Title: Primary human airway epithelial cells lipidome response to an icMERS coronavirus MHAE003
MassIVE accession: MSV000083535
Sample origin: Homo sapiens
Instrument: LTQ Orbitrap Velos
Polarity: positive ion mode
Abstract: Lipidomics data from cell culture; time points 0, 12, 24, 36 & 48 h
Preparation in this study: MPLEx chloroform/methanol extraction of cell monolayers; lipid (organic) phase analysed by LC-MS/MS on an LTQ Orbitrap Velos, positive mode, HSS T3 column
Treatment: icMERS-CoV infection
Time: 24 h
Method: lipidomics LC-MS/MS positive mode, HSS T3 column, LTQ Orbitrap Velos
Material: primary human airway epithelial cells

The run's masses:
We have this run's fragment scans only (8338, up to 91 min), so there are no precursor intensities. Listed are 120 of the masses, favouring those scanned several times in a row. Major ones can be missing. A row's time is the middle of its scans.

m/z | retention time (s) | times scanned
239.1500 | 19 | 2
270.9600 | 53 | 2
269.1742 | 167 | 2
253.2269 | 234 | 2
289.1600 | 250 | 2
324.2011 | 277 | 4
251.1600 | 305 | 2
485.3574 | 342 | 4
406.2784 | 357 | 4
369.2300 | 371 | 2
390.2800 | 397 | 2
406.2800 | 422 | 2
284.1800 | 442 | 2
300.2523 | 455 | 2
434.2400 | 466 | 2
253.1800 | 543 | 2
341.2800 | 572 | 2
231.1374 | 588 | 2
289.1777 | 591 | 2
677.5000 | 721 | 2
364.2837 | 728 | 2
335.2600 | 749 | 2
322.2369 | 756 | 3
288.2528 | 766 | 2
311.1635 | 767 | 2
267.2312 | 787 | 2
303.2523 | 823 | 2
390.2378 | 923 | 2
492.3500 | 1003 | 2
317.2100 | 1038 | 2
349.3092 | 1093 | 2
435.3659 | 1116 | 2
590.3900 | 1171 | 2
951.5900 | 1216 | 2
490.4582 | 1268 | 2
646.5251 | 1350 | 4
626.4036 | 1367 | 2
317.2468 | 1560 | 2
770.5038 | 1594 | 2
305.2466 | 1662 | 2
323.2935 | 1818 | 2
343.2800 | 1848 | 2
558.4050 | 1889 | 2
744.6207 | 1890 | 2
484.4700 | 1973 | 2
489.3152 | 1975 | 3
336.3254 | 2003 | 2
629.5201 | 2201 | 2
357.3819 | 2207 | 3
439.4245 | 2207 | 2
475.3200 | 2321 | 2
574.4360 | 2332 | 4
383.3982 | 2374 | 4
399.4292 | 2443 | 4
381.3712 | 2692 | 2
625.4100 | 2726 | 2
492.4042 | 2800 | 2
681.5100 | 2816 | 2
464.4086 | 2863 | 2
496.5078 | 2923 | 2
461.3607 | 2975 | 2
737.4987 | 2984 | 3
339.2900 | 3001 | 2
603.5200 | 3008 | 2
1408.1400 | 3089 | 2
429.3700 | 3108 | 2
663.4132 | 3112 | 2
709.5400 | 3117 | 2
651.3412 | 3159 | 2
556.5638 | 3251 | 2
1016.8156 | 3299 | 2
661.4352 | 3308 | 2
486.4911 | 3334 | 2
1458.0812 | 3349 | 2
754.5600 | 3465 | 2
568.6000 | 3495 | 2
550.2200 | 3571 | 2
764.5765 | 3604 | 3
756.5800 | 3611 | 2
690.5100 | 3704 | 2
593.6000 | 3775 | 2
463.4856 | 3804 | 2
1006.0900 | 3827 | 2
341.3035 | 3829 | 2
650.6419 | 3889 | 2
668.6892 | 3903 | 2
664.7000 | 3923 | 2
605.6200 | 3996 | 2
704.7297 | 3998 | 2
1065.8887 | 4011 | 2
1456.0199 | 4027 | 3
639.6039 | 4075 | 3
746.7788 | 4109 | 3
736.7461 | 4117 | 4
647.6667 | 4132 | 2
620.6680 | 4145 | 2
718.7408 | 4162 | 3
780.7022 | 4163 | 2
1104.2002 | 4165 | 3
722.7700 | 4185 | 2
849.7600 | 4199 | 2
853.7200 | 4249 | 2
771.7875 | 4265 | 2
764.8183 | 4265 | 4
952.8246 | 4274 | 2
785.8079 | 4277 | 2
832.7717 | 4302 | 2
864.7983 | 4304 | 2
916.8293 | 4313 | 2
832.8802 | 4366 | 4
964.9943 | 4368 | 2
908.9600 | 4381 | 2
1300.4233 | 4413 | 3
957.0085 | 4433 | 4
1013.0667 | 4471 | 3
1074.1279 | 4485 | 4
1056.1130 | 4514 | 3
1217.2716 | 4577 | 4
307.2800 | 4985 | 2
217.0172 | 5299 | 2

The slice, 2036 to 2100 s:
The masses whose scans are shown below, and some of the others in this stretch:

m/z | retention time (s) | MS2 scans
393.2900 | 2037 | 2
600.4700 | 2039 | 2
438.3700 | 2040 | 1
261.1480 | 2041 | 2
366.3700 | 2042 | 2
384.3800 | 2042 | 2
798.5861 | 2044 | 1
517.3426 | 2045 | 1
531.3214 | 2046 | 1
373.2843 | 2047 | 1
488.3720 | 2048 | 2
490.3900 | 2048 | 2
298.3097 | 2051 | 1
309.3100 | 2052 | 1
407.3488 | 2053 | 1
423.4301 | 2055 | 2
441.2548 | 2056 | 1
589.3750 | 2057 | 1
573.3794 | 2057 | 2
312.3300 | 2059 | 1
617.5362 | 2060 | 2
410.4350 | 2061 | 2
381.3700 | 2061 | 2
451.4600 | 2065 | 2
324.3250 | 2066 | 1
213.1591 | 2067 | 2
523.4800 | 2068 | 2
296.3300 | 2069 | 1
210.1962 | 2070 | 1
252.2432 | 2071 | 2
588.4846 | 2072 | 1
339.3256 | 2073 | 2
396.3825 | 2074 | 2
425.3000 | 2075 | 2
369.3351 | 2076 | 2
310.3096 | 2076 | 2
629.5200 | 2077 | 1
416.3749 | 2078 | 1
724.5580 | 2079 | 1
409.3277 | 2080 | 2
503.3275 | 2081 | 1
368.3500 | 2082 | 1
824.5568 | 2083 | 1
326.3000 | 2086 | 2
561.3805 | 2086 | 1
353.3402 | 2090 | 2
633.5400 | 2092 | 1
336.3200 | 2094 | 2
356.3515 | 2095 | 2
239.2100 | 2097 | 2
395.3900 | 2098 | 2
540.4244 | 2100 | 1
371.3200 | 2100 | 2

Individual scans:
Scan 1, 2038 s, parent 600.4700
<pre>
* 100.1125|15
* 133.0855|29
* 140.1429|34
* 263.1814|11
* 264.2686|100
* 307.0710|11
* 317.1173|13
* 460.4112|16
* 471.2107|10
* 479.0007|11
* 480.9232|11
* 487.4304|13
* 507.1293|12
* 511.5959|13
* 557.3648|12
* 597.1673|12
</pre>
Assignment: Best ion formula, uncertain: C34H67NO5P+. This scan alone may not settle the call. Estimated probability 0.51.
Annotated peaks:
- 264.2686 = C18H34N+
- 140.1429 = C9H18N+
- 100.1125 = C6H14N+

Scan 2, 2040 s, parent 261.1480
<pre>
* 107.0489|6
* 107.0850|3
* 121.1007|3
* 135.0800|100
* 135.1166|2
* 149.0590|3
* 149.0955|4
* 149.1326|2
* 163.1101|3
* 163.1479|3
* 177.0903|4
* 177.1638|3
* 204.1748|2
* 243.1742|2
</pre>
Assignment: Ion formula C16H21O3+; adduct and structure open. Estimated probability 0.99.
Annotated peaks:
- 149.0955 = C10H13O+
- 135.0800 = C9H11O+
- 107.0489 = C7H7O+

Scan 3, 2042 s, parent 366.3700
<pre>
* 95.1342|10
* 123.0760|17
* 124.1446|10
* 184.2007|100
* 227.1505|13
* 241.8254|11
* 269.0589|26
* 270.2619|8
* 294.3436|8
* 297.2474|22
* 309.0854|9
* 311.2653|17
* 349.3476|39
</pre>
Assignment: Ion formula C24H48NO+; adduct and structure open. This scan alone may not settle the call. Much of the strong signal is not assigned to this ion.

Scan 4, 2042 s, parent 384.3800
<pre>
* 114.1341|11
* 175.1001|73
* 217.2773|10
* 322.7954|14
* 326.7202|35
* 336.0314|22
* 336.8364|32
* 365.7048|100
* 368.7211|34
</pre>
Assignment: Best ion formula, uncertain: C24H50NO2+. This scan alone may not settle the call. Much of the strong signal is not assigned to this ion.

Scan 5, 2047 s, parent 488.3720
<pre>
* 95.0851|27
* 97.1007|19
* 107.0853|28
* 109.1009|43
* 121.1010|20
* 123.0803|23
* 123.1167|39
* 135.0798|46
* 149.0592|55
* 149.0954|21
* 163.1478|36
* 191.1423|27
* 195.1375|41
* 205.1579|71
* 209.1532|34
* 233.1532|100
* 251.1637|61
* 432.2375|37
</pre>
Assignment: Ion C30H50NO4+, likely [M+NH4]+ of C30H46O4; structure open. Estimated probability 0.92.
Annotated peaks:
- 251.1637 = C15H23O3+
- 233.1532 = C15H21O2+
- 209.1532 = C13H21O2+
- 205.1579 = C14H21O+
- 195.1375 = C12H19O2+
- 191.1423 = C13H19O+
- 163.1478 = C12H19+
- 149.0954 = C10H13O+
- 149.0592 = C9H9O2+
- 135.0798 = C9H11O+
- 123.1167 = C9H15+
- 123.0803 = C8H11O+
- 121.1010 = C9H13+
- 109.1009 = C8H13+
- 107.0853 = C8H11+
- 97.1007 = C7H13+
- 95.0851 = C7H11+

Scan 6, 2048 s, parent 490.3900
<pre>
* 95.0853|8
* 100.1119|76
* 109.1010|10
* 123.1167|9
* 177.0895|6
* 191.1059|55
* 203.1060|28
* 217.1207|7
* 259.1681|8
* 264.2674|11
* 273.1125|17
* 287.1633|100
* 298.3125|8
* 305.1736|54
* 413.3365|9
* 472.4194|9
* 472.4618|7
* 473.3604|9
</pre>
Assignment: Low-mass fragments fit 123.1167 C9H15+, 109.1010 C8H13+, 100.1119 C6H14N+, 95.0853 C7H11+. Ranked ion formulas (unconfirmed): C30H52NO4+, score 0.16.

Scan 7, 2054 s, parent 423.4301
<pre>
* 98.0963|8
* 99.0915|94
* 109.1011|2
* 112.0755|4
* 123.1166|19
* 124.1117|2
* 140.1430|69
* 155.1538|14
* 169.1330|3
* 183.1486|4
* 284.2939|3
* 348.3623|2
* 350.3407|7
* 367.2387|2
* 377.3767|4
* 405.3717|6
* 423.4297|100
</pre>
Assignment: Tentatively N-(2,2,6,6-tetramethylpiperidin-4-yl)octadecanamide, CCCCCCCCCCCCCCCCCC(=O)NC1CC(C)(C)NC(C)(C)C1 or a related isomer (C27H54N2O, [M+H]+). Estimated probability 0.65.
Annotated peaks:
- 423.4297 = C27H55N2O+ precursor
- 377.3767 = C26H49O+ loss of CH6N2
- 350.3407 = C23H44NO+ loss of C4H11N
- 183.1486 = C10H19N2O+
- 155.1538 = C9H19N2+
- 140.1430 = C9H18N+
- 123.1166 = C9H15+
- 99.0915 = C5H11N2+
- 98.0963 = C6H12N+

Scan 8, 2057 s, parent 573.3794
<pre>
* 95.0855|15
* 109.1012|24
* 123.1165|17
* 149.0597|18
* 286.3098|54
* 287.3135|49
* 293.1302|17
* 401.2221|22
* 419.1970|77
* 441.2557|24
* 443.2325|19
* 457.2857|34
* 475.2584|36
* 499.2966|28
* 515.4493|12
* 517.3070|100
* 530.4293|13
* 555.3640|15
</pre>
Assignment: Low-mass fragments fit 123.1165 C9H15+, 109.1012 C8H13+, 95.0855 C7H11+.

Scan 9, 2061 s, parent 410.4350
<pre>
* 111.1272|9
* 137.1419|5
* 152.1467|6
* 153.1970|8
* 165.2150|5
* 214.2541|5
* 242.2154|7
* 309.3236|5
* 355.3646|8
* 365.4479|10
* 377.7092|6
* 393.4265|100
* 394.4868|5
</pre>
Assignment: Ion formula C27H56NO+; adduct and structure open. This scan alone may not settle the call. Much of the strong signal is not assigned to this ion.

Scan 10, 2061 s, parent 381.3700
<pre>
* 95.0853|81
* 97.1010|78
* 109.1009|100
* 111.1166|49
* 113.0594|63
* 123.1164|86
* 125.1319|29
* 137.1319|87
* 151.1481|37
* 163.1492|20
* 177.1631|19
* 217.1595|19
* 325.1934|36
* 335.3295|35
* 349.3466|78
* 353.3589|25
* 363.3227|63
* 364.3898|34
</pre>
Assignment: Best ion formula, uncertain: C25H49O2+. Estimated probability 0.72.
Annotated peaks:
- 349.3466 = C24H45O+ loss of CH4O
- 335.3295 = C23H43O+ loss of C2H6O
- 177.1631 = C13H21+
- 151.1481 = C11H19+
- 137.1319 = C10H17+
- 125.1319 = C9H17+
- 123.1164 = C9H15+
- 113.0594 = C6H9O2+
- 111.1166 = C8H15+
- 109.1009 = C8H13+
- 97.1010 = C7H13+
- 95.0853 = C7H11+

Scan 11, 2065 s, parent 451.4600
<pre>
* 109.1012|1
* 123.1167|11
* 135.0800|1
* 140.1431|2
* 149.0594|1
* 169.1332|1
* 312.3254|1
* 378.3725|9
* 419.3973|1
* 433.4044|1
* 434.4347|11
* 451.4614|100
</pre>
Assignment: Ion C29H59N2O+, likely [M+H]+ of C29H58N2O; structure open. Estimated probability 0.89.
Possible structures for C29H58N2O [M+H]+ (probability):
- CCCCCCCCCCCCCCCCCCCC(=O)NC1CC(C)(C)NC(C)(C)C1 (in silico) (0.19)
- not listed (0.81)
Annotated peaks:
- 451.4614 = C29H59N2O+ precursor
- 434.4347 = C29H56NO+ loss of NH3
- 378.3725 = C25H48NO+ loss of C4H11N
- 312.3254 = C20H42NO+
- 169.1332 = C9H17N2O+
- 140.1431 = C9H18N+
- 135.0800 = C9H11O+
- 123.1167 = C9H15+
- 109.1012 = C8H13+

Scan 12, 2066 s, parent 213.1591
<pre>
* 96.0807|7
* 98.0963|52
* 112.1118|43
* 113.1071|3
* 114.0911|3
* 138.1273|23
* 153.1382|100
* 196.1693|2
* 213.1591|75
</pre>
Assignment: Ion C11H21N2O2+, likely [M+H]+ of C11H20N2O2; structure open. Estimated probability 0.90.
Annotated peaks:
- 213.1591 = C11H21N2O2+ precursor
- 153.1382 = C9H17N2+ loss of C2H4O2
- 138.1273 = C9H16N+ loss of C2H5NO2
- 112.1118 = C7H14N+
- 98.0963 = C6H12N+
- 96.0807 = C6H10N+

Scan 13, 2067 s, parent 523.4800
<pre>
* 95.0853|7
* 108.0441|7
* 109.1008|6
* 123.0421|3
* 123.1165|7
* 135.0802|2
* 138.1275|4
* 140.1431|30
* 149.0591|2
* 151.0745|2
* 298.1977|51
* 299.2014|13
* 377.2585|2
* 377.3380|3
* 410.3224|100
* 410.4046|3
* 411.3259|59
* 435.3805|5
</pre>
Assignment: Low-mass fragments fit 140.1431 C9H18N+, 123.1165 C9H15+, 109.1008 C8H13+, 95.0853 C7H11+.

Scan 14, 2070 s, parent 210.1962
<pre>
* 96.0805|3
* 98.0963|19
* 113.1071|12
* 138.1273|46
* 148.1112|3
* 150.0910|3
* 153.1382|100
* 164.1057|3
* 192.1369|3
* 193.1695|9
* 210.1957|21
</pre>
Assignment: Ion C12H24N3+, likely [M+H]+ of C12H23N3; structure open. Estimated probability 0.85.
Annotated peaks:
- 210.1957 = C12H24N3+ precursor
- 193.1695 = C12H21N2+ loss of NH3
- 153.1382 = C9H17N2+ loss of C3H7N
- 138.1273 = C9H16N+ loss of C3H8N2
- 113.1071 = C6H13N2+ loss of C6H11N
- 98.0963 = C6H12N+

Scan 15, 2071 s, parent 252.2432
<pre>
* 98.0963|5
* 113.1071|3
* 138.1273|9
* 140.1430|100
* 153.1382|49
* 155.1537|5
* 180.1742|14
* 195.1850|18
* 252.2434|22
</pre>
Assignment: Ion C15H30N3+, likely [M+H]+ of C15H29N3; structure open. Estimated probability 0.98.
Annotated peaks:
- 252.2434 = C15H30N3+ precursor
- 195.1850 = C12H23N2+ loss of C3H7N
- 180.1742 = C12H22N+ loss of C3H8N2
- 155.1537 = C9H19N2+ loss of C6H11N
- 153.1382 = C9H17N2+ loss of C6H13N
- 140.1430 = C9H18N+
- 138.1273 = C9H16N+
- 98.0963 = C6H12N+

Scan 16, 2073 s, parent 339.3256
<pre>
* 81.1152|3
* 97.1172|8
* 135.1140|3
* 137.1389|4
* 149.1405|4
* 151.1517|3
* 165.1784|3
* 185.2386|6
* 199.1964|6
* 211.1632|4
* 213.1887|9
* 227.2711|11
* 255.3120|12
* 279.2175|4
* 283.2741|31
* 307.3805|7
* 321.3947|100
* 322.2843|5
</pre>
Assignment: Ion formula C22H43O2+; adduct and structure open. This scan alone may not settle the call. Much of the strong signal is not assigned to this ion.

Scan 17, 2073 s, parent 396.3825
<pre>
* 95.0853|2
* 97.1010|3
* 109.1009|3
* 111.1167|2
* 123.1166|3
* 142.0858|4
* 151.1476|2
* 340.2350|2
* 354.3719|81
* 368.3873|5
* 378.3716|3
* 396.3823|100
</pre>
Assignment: Ion formula C25H50NO2+; adduct and structure open. Estimated probability 0.99.
Annotated peaks:
- 396.3823 = C25H50NO2+ precursor
- 368.3873 = C24H50NO+ loss of CO
- 354.3719 = C23H48NO+ loss of C2H2O
- 142.0858 = C7H12NO2+
- 109.1009 = C8H13+

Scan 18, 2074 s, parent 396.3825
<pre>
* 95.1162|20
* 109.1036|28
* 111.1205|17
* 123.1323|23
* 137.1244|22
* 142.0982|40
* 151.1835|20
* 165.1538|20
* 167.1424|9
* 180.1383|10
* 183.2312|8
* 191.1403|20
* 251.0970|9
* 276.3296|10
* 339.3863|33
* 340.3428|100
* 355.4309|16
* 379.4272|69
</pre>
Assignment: Ion formula C25H50NO2+; adduct and structure open. This scan alone may not settle the call. Much of the strong signal is not assigned to this ion.

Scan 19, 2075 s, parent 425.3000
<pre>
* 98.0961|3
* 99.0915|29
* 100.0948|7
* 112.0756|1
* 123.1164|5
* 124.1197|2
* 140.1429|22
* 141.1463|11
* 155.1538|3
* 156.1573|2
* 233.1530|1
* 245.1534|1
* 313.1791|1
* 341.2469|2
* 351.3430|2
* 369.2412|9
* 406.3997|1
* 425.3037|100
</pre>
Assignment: Low-mass fragments fit 155.1538 C9H19N2+, 140.1429 C9H18N+, 123.1164 C9H15+, 99.0915 C5H11N2+, 98.0961 C6H12N+.

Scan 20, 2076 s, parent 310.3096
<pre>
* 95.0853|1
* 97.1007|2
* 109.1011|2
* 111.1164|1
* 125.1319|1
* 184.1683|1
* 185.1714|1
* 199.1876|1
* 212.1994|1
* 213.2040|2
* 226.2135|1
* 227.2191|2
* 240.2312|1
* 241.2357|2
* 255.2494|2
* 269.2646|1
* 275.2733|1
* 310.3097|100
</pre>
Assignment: Ion C20H40NO+, likely [M+H]+ of C20H39NO; structure open.

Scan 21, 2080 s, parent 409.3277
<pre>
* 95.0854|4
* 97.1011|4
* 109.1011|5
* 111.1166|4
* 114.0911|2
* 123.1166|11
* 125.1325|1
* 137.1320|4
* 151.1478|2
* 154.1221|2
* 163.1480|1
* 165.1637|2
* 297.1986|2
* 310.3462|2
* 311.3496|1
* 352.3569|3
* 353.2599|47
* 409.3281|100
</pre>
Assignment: Low-mass fragments fit 137.1320 C10H17+, 123.1166 C9H15+, 111.1166 C8H15+, 109.1011 C8H13+, 97.1011 C7H13+, 95.0854 C7H11+.

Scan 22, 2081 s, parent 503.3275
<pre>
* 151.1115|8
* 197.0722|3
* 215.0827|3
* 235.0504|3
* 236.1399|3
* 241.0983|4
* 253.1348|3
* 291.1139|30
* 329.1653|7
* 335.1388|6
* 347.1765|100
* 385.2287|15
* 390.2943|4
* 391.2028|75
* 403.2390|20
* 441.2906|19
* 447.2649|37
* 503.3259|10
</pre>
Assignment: Ion C30H48O4P+, likely [M+H]+ of C30H47O4P; structure open. Estimated probability 0.96. Likely class: Benzene and substituted derivatives.
Possible structures for C30H47O4P [M+H]+ (probability):
- bis(2,4-ditert-butylphenyl) 2-hydroxyethyl phosphite, CC(C)(C)c1ccc(OP(OCCO)Oc2ccc(C(C)(C)C)cc2C(C)(C)C)c(C(C)(C)C)c1 (0.42)
- not listed (0.58)
Annotated peaks:
- 503.3259 = C30H48O4P+ precursor
- 447.2649 = C26H40O4P+ loss of C4H8
- 403.2390 = C24H36O3P+
- 391.2028 = C22H32O4P+
- 347.1765 = C20H28O3P+
- 335.1388 = C18H24O4P+
- 291.1139 = C16H20O3P+
- 151.1115 = C10H15O+

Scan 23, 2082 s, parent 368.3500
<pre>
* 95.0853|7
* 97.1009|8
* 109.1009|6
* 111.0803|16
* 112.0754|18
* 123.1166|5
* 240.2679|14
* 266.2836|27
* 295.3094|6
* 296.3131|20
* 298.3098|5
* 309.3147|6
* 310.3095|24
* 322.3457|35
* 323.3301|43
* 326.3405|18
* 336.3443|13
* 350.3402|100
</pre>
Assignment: Level 4: C23H45NO2 | [M+H]+.
Annotated peaks:
- 350.3402 = C23H44NO+ loss of H2O
- 326.3405 = C21H44NO+ loss of C2H2O
- 323.3301 = C22H43O+ loss of CH3NO
- 322.3457 = C22H44N+ loss of CH2O2
- 310.3095 = C20H40NO+ loss of C3H6O
- 309.3147 = C21H41O+ loss of C2H5NO
- 298.3098 = C19H40NO+ loss of C4H6O
- 266.2836 = C18H36N+
- 240.2679 = C16H34N+
- 123.1166 = C9H15+
- 112.0754 = C6H10NO+
- 111.0803 = C7H11O+
- 109.1009 = C8H13+
- 97.1009 = C7H13+
- 95.0853 = C7H11+

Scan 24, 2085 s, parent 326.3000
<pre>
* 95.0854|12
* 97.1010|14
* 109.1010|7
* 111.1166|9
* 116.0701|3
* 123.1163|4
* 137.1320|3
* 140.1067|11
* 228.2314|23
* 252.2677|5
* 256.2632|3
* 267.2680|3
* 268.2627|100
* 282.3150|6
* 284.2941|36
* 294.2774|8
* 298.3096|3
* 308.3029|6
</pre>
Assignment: Low-mass fragments fit 111.1166 C8H15+, 109.1010 C8H13+, 97.1010 C7H13+, 95.0854 C7H11+.

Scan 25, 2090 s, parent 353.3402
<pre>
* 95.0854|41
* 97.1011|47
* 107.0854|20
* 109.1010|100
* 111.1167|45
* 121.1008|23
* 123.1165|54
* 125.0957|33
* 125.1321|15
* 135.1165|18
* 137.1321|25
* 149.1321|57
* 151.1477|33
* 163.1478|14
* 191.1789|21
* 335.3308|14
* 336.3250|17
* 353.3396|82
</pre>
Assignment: Ion C23H45O2+, likely [M+H]+ of C23H44O2; structure open. Estimated probability 0.90.
Annotated peaks:
- 353.3396 = C23H45O2+ precursor
- 335.3308 = C23H43O+ loss of H2O
- 191.1789 = C14H23+
- 163.1478 = C12H19+
- 151.1477 = C11H19+
- 149.1321 = C11H17+
- 137.1321 = C10H17+
- 135.1165 = C10H15+
- 125.1321 = C9H17+
- 125.0957 = C8H13O+
- 123.1165 = C9H15+
- 121.1008 = C9H13+
- 111.1167 = C8H15+
- 109.1010 = C8H13+
- 107.0854 = C8H11+
- 97.1011 = C7H13+
- 95.0854 = C7H11+

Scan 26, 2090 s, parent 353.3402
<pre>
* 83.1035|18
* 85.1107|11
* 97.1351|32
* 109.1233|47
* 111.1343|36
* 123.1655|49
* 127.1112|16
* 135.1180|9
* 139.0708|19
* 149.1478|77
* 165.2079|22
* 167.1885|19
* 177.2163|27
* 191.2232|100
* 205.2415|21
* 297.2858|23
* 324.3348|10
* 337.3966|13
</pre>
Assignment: Ion formula C23H45O2+; adduct and structure open. This scan alone may not settle the call. Much of the strong signal is not assigned to this ion.

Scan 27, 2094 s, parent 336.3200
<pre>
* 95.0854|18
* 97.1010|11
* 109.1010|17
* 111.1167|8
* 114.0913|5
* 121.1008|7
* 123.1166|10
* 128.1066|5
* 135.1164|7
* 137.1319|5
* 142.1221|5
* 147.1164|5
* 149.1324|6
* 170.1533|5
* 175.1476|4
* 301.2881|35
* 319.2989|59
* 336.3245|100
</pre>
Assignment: Low-mass fragments fit 135.1164 C10H15+, 123.1166 C9H15+, 121.1008 C9H13+, 111.1167 C8H15+, 109.1010 C8H13+, 97.1010 C7H13+, 95.0854 C7H11+.

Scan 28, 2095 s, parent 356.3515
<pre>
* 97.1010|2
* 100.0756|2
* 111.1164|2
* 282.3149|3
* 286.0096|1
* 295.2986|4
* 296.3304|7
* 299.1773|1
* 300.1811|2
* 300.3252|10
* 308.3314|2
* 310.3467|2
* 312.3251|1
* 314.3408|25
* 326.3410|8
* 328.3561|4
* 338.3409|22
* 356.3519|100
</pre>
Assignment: Ion C22H46NO2+, likely [M+H]+ of C22H45NO2; structure open. Estimated probability 0.97.
Annotated peaks:
- 356.3519 = C22H46NO2+ precursor
- 338.3409 = C22H44NO+ loss of H2O
- 328.3561 = C21H46NO+ loss of CO
- 326.3410 = C21H44NO+ loss of CH2O
- 314.3408 = C20H44NO+ loss of C2H2O
- 312.3251 = C20H42NO+ loss of C2H4O
- 310.3467 = C21H44N+ loss of CH2O2
- 308.3314 = C21H42N+ loss of CH4O2
- 300.3252 = C19H42NO+ loss of C3H4O
- 296.3304 = C20H42N+ loss of C2H4O2
- 295.2986 = C20H39O+ loss of C2H7NO
- 282.3149 = C19H40N+ loss of C3H6O2
- 111.1164 = C8H15+
- 100.0756 = C5H10NO+
- 97.1010 = C7H13+

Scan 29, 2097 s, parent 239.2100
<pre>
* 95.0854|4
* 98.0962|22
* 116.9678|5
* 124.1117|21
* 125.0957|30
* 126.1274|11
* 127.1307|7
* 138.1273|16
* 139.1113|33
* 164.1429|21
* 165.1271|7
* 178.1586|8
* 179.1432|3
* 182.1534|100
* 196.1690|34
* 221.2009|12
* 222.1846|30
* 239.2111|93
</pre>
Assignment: Ion C14H27N2O+, likely [M+H]+ of C14H26N2O; structure open. Estimated probability 0.71.
Annotated peaks:
- 239.2111 = C14H27N2O+ precursor
- 222.1846 = C14H24NO+ loss of NH3
- 221.2009 = C14H25N2+ loss of H2O
- 196.1690 = C12H22NO+ loss of C2H5N
- 182.1534 = C11H20NO+ loss of C3H7N
- 178.1586 = C12H20N+ loss of C2H7NO
- 165.1271 = C11H17O+ loss of C3H10N2
- 164.1429 = C11H18N+ loss of C3H9NO
- 139.1113 = C9H15O+
- 138.1273 = C9H16N+
- 126.1274 = C8H16N+
- 125.0957 = C8H13O+
- 124.1117 = C8H14N+
- 98.0962 = C6H12N+

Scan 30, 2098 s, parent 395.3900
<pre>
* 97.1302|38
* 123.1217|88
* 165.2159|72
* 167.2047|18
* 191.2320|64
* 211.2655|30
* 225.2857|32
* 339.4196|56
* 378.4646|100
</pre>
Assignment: Ion formula C26H51O2+; adduct and structure open. This scan alone may not settle the call. Much of the strong signal is not assigned to this ion.

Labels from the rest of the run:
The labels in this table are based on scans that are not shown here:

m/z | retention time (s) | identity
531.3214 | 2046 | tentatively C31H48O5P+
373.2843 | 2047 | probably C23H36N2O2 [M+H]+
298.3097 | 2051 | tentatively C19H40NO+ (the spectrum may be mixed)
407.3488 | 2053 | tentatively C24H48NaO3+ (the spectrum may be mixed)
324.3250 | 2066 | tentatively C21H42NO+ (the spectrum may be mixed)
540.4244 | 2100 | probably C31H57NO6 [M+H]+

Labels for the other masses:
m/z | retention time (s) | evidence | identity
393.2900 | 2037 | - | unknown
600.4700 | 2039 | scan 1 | tentatively C34H67NO5P+
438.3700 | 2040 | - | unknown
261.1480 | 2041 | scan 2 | C16H21O3+
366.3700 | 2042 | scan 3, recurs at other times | probably C24H48NO+ (the spectrum may be mixed) (perhaps background, or a peak's tail)
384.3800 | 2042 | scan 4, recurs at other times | tentatively C24H50NO2+ (the spectrum may be mixed) (perhaps background, or a peak's tail)
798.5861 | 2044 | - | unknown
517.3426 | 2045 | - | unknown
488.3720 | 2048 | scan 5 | probably C30H46O4 [M+NH4]+
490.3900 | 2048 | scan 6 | unknown
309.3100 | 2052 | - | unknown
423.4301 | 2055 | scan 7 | tentatively N-(2,2,6,6-tetramethylpiperidin-4-yl)octadecanamide or an isomer, C27H54N2O [M+H]+, usually a lab contaminant
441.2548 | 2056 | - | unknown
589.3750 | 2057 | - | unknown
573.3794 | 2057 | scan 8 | unknown
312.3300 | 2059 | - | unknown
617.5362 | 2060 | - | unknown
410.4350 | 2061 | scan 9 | probably C27H56NO+ (the spectrum may be mixed)
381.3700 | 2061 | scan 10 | tentatively C25H49O2+
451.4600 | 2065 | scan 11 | probably C29H58N2O [M+H]+
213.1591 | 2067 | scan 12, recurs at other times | probably C11H20N2O2 [M+H]+ (perhaps background, or a peak's tail)
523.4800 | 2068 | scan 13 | unknown
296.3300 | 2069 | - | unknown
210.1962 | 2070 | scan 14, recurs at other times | probably C12H23N3 [M+H]+ (perhaps background, or a peak's tail)
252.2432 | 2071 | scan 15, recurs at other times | probably C15H29N3 [M+H]+ (perhaps background, or a peak's tail)
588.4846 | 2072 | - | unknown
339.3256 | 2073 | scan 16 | probably C22H43O2+ (the spectrum may be mixed)
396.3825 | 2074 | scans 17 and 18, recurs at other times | C25H50NO2+ (perhaps background, or a peak's tail)
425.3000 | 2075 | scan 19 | unknown
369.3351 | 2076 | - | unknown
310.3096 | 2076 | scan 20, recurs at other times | probably C20H39NO [M+H]+ (perhaps background, or a peak's tail)
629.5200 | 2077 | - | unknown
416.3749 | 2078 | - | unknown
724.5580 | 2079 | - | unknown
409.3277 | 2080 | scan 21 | unknown
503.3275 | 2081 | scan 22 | probably C30H47O4P [M+H]+
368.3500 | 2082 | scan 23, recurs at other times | probably C23H45NO2 [M+H]+ (perhaps background, or a peak's tail)
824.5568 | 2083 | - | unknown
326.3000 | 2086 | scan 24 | unknown
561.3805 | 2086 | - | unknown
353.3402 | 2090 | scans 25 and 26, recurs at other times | probably C23H44O2 [M+H]+ (perhaps background, or a peak's tail)
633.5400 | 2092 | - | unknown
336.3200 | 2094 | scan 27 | unknown
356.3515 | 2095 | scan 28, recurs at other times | probably C22H45NO2 [M+H]+ (perhaps background, or a peak's tail)
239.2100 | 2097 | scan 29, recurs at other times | probably C14H26N2O [M+H]+ (perhaps background, or a peak's tail)
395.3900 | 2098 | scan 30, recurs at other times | probably C26H51O2+ (the spectrum may be mixed) (perhaps background, or a peak's tail)
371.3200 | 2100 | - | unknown